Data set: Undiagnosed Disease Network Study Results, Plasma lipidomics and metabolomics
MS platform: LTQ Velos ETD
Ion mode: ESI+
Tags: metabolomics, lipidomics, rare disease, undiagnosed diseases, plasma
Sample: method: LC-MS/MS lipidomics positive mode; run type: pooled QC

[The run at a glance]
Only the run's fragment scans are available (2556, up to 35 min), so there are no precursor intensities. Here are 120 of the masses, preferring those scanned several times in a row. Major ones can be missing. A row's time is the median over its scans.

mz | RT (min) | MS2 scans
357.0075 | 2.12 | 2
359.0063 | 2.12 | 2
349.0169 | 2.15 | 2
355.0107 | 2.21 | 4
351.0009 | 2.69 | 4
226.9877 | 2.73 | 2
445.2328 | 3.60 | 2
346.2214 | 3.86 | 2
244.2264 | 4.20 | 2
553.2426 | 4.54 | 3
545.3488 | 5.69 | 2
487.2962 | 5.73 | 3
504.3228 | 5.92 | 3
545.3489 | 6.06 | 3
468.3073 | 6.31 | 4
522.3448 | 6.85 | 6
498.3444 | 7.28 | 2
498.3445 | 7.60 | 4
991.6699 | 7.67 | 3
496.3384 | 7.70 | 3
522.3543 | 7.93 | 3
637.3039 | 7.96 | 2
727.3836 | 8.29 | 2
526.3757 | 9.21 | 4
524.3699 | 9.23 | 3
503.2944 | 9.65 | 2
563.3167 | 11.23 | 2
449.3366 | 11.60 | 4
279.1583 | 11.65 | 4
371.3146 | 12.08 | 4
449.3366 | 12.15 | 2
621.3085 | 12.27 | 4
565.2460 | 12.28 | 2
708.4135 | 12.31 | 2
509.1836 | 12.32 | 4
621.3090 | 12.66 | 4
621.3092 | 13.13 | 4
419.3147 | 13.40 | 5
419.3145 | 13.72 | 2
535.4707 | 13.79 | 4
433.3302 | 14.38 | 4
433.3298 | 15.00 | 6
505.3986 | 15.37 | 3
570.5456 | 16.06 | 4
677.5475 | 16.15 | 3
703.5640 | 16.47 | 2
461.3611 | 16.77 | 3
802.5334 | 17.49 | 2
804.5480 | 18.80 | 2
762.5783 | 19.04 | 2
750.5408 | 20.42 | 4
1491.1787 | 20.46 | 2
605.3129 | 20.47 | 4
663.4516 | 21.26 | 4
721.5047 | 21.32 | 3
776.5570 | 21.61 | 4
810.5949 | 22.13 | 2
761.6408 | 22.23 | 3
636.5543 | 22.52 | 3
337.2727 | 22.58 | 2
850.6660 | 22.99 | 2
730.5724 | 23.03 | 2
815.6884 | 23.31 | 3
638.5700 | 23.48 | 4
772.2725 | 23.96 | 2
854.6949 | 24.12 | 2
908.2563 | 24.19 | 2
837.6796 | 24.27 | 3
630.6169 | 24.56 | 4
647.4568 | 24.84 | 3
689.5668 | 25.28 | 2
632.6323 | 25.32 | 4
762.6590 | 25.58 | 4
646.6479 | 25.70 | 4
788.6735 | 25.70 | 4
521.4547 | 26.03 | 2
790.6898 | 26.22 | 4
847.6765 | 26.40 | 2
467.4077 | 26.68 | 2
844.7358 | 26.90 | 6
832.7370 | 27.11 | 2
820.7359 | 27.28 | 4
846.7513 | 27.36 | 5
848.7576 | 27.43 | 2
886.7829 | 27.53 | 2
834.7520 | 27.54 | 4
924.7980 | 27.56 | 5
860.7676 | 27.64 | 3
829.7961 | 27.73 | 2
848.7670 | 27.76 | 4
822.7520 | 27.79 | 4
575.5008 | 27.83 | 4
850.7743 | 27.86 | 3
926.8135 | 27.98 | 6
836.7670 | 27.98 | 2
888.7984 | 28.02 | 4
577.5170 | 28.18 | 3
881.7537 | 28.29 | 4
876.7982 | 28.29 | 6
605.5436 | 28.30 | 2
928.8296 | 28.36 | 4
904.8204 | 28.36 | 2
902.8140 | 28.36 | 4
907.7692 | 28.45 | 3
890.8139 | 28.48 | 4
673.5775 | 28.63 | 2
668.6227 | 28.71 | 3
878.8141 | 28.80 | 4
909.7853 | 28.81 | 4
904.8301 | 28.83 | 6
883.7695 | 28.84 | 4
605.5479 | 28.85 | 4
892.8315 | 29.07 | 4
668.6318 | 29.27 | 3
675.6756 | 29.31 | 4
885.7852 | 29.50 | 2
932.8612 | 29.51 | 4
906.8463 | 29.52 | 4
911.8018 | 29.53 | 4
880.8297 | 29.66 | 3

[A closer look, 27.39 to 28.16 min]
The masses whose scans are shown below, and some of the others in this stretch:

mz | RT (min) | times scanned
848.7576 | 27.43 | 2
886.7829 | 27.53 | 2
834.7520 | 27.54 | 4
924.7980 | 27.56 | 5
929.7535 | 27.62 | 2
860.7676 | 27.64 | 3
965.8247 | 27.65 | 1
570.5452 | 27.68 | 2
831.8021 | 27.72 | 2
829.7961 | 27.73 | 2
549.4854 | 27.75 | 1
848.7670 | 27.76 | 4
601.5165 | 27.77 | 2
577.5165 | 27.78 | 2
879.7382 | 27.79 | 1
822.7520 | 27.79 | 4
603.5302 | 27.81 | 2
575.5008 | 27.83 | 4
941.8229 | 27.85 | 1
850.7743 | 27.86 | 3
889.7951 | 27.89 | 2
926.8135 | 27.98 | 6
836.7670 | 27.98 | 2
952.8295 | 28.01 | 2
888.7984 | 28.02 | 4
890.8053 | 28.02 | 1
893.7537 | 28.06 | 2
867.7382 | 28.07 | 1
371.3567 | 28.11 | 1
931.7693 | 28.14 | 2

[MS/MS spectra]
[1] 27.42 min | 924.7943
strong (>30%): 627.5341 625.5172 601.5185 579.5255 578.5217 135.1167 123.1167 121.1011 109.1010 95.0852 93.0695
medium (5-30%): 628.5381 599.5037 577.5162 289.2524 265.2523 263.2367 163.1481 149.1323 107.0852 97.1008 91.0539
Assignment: Level 3: TG 56:6 | C59H102O6 | [M+NH4]+.
Peak assignments: 627.5341 C41H71O4+; 625.5172 C41H69O4+; 601.5185 C39H69O4+; 599.5037 C39H67O4+; 577.5162 C37H69O4+; 289.2524 C20H33O+; 265.2523 C18H33O+; 263.2367 C18H31O+; 163.1481 C12H19+; 149.1323 C11H17+; 135.1167 C10H15+; 123.1167 C9H15+; 121.1011 C9H13+; 109.1010 C8H13+; 107.0852 C8H11+; 97.1008 C7H13+; 95.0852 C7H11+; 93.0695 C7H9+; 91.0539 C7H7+

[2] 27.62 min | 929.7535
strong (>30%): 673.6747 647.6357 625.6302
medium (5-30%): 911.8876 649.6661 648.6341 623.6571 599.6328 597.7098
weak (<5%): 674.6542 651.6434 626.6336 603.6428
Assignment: Appears at about the same time as scan 1, and together they fit one molecule, C59H102O6, as [M+NH4]+ there and [M+Na]+ here. So this ion is probably C59H102NaO6+.

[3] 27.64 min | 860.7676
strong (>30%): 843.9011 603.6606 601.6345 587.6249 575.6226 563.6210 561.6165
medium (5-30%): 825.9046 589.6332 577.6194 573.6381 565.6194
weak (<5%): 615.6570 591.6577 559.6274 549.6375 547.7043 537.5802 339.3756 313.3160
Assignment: Best ion formula, uncertain: C54H102NO6+.

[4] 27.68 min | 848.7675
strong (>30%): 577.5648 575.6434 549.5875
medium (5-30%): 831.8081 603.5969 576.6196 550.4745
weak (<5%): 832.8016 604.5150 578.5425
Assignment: Best ion formula, uncertain: C53H102NO6+. A better scan would help confirm this.

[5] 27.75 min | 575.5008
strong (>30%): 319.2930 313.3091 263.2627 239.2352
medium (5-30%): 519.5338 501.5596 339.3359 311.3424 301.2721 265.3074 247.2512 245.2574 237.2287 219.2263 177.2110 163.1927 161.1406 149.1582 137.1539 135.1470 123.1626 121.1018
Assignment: Best ion formula, uncertain: C37H67O4+. A better scan would help confirm this.

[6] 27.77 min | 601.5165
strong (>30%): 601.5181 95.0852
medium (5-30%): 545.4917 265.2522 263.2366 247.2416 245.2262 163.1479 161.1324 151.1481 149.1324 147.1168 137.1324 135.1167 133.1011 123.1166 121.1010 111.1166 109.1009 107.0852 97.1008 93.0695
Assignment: Likely formula C39H70O5 ([M+H-H2O]+, ion C39H69O4+). (p = 0.85).
Peak assignments: 601.5181 C39H69O4+ (precursor); 545.4917 C36H65O3+ (loss of C3H4O); 265.2522 C18H33O+; 263.2366 C18H31O+; 247.2416 C18H31+; 245.2262 C18H29+; 163.1479 C12H19+; 161.1324 C12H17+; 151.1481 C11H19+; 149.1324 C11H17+; 147.1168 C11H15+; 137.1324 C10H17+; 135.1167 C10H15+; 133.1011 C10H13+; 123.1166 C9H15+; 121.1010 C9H13+; 111.1166 C8H15+; 109.1009 C8H13+; 107.0852 C8H11+; 97.1008 C7H13+; 95.0852 C7H11+; 93.0695 C7H9+

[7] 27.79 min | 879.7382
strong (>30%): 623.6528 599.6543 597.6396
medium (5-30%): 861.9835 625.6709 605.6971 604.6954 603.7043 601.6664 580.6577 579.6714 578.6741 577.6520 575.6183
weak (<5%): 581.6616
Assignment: Ion formula C55H100NaO6+; adduct and structure open. A better scan would help confirm this.

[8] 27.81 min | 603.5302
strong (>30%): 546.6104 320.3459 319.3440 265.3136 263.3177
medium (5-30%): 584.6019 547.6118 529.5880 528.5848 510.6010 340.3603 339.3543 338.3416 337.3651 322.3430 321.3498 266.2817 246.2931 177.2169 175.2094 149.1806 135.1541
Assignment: Ion formula C39H71O4+; adduct and structure open. A better scan would help confirm this.

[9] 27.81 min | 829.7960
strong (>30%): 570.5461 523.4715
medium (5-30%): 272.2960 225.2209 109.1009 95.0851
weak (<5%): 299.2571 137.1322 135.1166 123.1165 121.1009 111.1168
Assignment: Small ions: 109.1009 C8H13+, 95.0851 C7H11+.

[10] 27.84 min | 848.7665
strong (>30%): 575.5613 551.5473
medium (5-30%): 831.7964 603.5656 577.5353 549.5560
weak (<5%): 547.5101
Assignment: Ion formula C53H102NO6+; adduct and structure open. A better scan would help confirm this.

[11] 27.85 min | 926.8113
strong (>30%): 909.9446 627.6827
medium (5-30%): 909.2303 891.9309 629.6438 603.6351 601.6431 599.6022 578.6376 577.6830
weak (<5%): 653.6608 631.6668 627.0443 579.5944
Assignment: Ion formula C59H108NO6+; adduct and structure open. A better scan would help confirm this. Much of the strong signal is not assigned to this ion.

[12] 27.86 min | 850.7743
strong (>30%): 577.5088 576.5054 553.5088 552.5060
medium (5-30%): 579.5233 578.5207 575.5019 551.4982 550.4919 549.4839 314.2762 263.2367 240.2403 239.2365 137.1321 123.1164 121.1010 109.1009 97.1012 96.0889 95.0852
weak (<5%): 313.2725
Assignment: Ion formula C53H102NO6+; adduct and structure open. The selected precursor is its M+2 isotope peak.

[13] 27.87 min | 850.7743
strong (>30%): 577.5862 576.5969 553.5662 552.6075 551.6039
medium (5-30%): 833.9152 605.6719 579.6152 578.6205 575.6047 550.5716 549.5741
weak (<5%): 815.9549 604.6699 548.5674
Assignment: Best ion formula, uncertain: C53H102NO6+. The selected precursor is its M+2 isotope peak.

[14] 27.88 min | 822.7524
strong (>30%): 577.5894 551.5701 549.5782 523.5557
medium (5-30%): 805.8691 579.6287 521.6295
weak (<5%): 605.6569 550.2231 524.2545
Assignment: Best ion formula, uncertain: C51H100NO6+. A better scan would help confirm this.

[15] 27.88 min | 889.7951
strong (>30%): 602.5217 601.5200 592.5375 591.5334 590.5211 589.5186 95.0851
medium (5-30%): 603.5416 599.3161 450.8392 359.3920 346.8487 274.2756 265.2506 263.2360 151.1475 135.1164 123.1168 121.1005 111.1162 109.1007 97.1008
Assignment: Best ion formula, uncertain: C55H105N2O6+. This ion alone may not settle the call. (p = 0.88).
Peak assignments: 601.5200 C39H69O4+; 591.5334 C38H71O4+; 589.5186 C38H69O4+; 263.2360 C18H31O+; 151.1475 C11H19+; 135.1164 C10H15+; 123.1168 C9H15+; 121.1005 C9H13+; 111.1162 C8H15+; 109.1007 C8H13+; 97.1008 C7H13+; 95.0851 C7H11+

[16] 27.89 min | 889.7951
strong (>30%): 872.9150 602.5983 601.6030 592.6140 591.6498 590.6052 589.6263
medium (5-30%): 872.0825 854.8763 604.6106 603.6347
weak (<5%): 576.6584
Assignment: Best ion formula, uncertain: C55H105N2O6+. This ion alone may not settle the call. (p = 0.69).
Peak assignments: 601.6030 C40H77N2O+; 589.6263 C41H81O+

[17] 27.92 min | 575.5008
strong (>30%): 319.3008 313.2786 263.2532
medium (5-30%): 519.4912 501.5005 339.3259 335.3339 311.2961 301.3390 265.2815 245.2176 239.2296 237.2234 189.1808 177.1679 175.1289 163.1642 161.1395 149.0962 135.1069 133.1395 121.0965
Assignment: Best ion formula, uncertain: C37H67O4+.

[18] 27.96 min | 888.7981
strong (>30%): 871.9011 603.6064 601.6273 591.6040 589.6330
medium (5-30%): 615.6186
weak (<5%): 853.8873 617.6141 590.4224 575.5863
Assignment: Best ion formula, uncertain: C56H106NO6+. A better scan would help confirm this.

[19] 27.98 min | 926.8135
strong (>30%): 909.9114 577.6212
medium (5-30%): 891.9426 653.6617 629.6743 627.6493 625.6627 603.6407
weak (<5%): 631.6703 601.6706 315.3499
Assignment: Best ion formula, uncertain: C59H108NO6+. A better scan would help confirm this.

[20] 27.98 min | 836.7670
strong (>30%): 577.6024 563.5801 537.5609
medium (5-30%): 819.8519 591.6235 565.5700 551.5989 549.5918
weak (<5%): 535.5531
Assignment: Best ion formula, uncertain: C52H102NO6+. A better scan would help confirm this.

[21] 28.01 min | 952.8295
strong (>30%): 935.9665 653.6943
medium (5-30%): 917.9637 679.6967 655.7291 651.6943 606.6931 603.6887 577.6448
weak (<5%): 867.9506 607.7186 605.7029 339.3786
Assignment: Best ion formula, uncertain: C61H110NO6+. Much of the strong signal is not assigned to this ion.

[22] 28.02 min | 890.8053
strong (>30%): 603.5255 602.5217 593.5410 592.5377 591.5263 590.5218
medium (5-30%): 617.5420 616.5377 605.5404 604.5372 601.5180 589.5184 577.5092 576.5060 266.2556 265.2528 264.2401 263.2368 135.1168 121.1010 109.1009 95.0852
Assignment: Best ion formula, uncertain: C56H106NO6+. The selected precursor is its M+2 isotope peak.

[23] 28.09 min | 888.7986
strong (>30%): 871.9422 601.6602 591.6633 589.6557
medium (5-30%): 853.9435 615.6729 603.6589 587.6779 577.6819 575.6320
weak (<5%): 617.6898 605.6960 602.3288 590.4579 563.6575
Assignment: Best ion formula, uncertain: C56H106NO6+. A better scan would help confirm this.

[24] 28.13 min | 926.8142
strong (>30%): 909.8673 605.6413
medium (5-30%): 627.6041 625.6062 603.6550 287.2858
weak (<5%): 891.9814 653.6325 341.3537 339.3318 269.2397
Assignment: Ion formula C59H108NO6+; adduct and structure open. A better scan would help confirm this.

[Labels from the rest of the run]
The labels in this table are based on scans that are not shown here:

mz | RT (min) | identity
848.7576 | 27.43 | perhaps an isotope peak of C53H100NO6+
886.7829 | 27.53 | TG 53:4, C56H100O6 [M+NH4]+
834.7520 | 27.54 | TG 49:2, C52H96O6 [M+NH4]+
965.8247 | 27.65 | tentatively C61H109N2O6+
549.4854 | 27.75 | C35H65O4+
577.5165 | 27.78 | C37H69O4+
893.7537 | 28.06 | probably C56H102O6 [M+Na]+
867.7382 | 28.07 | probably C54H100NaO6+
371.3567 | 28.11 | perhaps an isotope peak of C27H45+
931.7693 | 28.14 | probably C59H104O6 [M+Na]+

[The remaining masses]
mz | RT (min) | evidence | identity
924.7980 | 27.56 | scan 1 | TG 56:6, C59H102O6 [M+NH4]+
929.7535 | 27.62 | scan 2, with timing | probably [M+Na]+ of the molecule that gives 924.7980 (TG 56:6)
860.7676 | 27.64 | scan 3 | tentatively C54H102NO6+
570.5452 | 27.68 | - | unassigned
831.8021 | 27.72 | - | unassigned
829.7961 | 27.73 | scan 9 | unassigned
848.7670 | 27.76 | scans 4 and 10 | tentatively C53H102NO6+
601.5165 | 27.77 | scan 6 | probably C39H70O5 [M+H-H2O]+
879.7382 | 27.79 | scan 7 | probably C55H100NaO6+
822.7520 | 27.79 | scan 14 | tentatively C51H100NO6+
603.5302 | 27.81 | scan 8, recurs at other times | probably C39H71O4+ (perhaps background, or a peak's tail)
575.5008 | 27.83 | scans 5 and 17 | tentatively C37H67O4+
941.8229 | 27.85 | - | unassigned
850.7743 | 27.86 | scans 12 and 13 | perhaps an isotope peak of C53H102NO6+
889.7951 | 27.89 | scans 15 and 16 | tentatively C55H105N2O6+
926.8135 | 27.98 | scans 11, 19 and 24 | probably C59H108NO6+ (the spectrum may be mixed)
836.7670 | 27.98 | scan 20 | tentatively C52H102NO6+
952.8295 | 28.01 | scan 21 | tentatively C61H110NO6+ (the spectrum may be mixed)
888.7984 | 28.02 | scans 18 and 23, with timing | probably [M+NH4]+ of the molecule that gives 893.7537 (C56H102O6)
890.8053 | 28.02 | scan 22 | perhaps an isotope peak of C56H106NO6+

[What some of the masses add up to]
- At 27.56 min, 2 masses probably come from one molecule, TG 56:6 (C59H102O6): 924.7980 [M+NH4]+ and 929.7535 [M+Na]+.
- At 28.06 min, 2 masses probably come from one molecule, C56H102O6: 893.7537 [M+Na]+ and 888.7984 [M+NH4]+.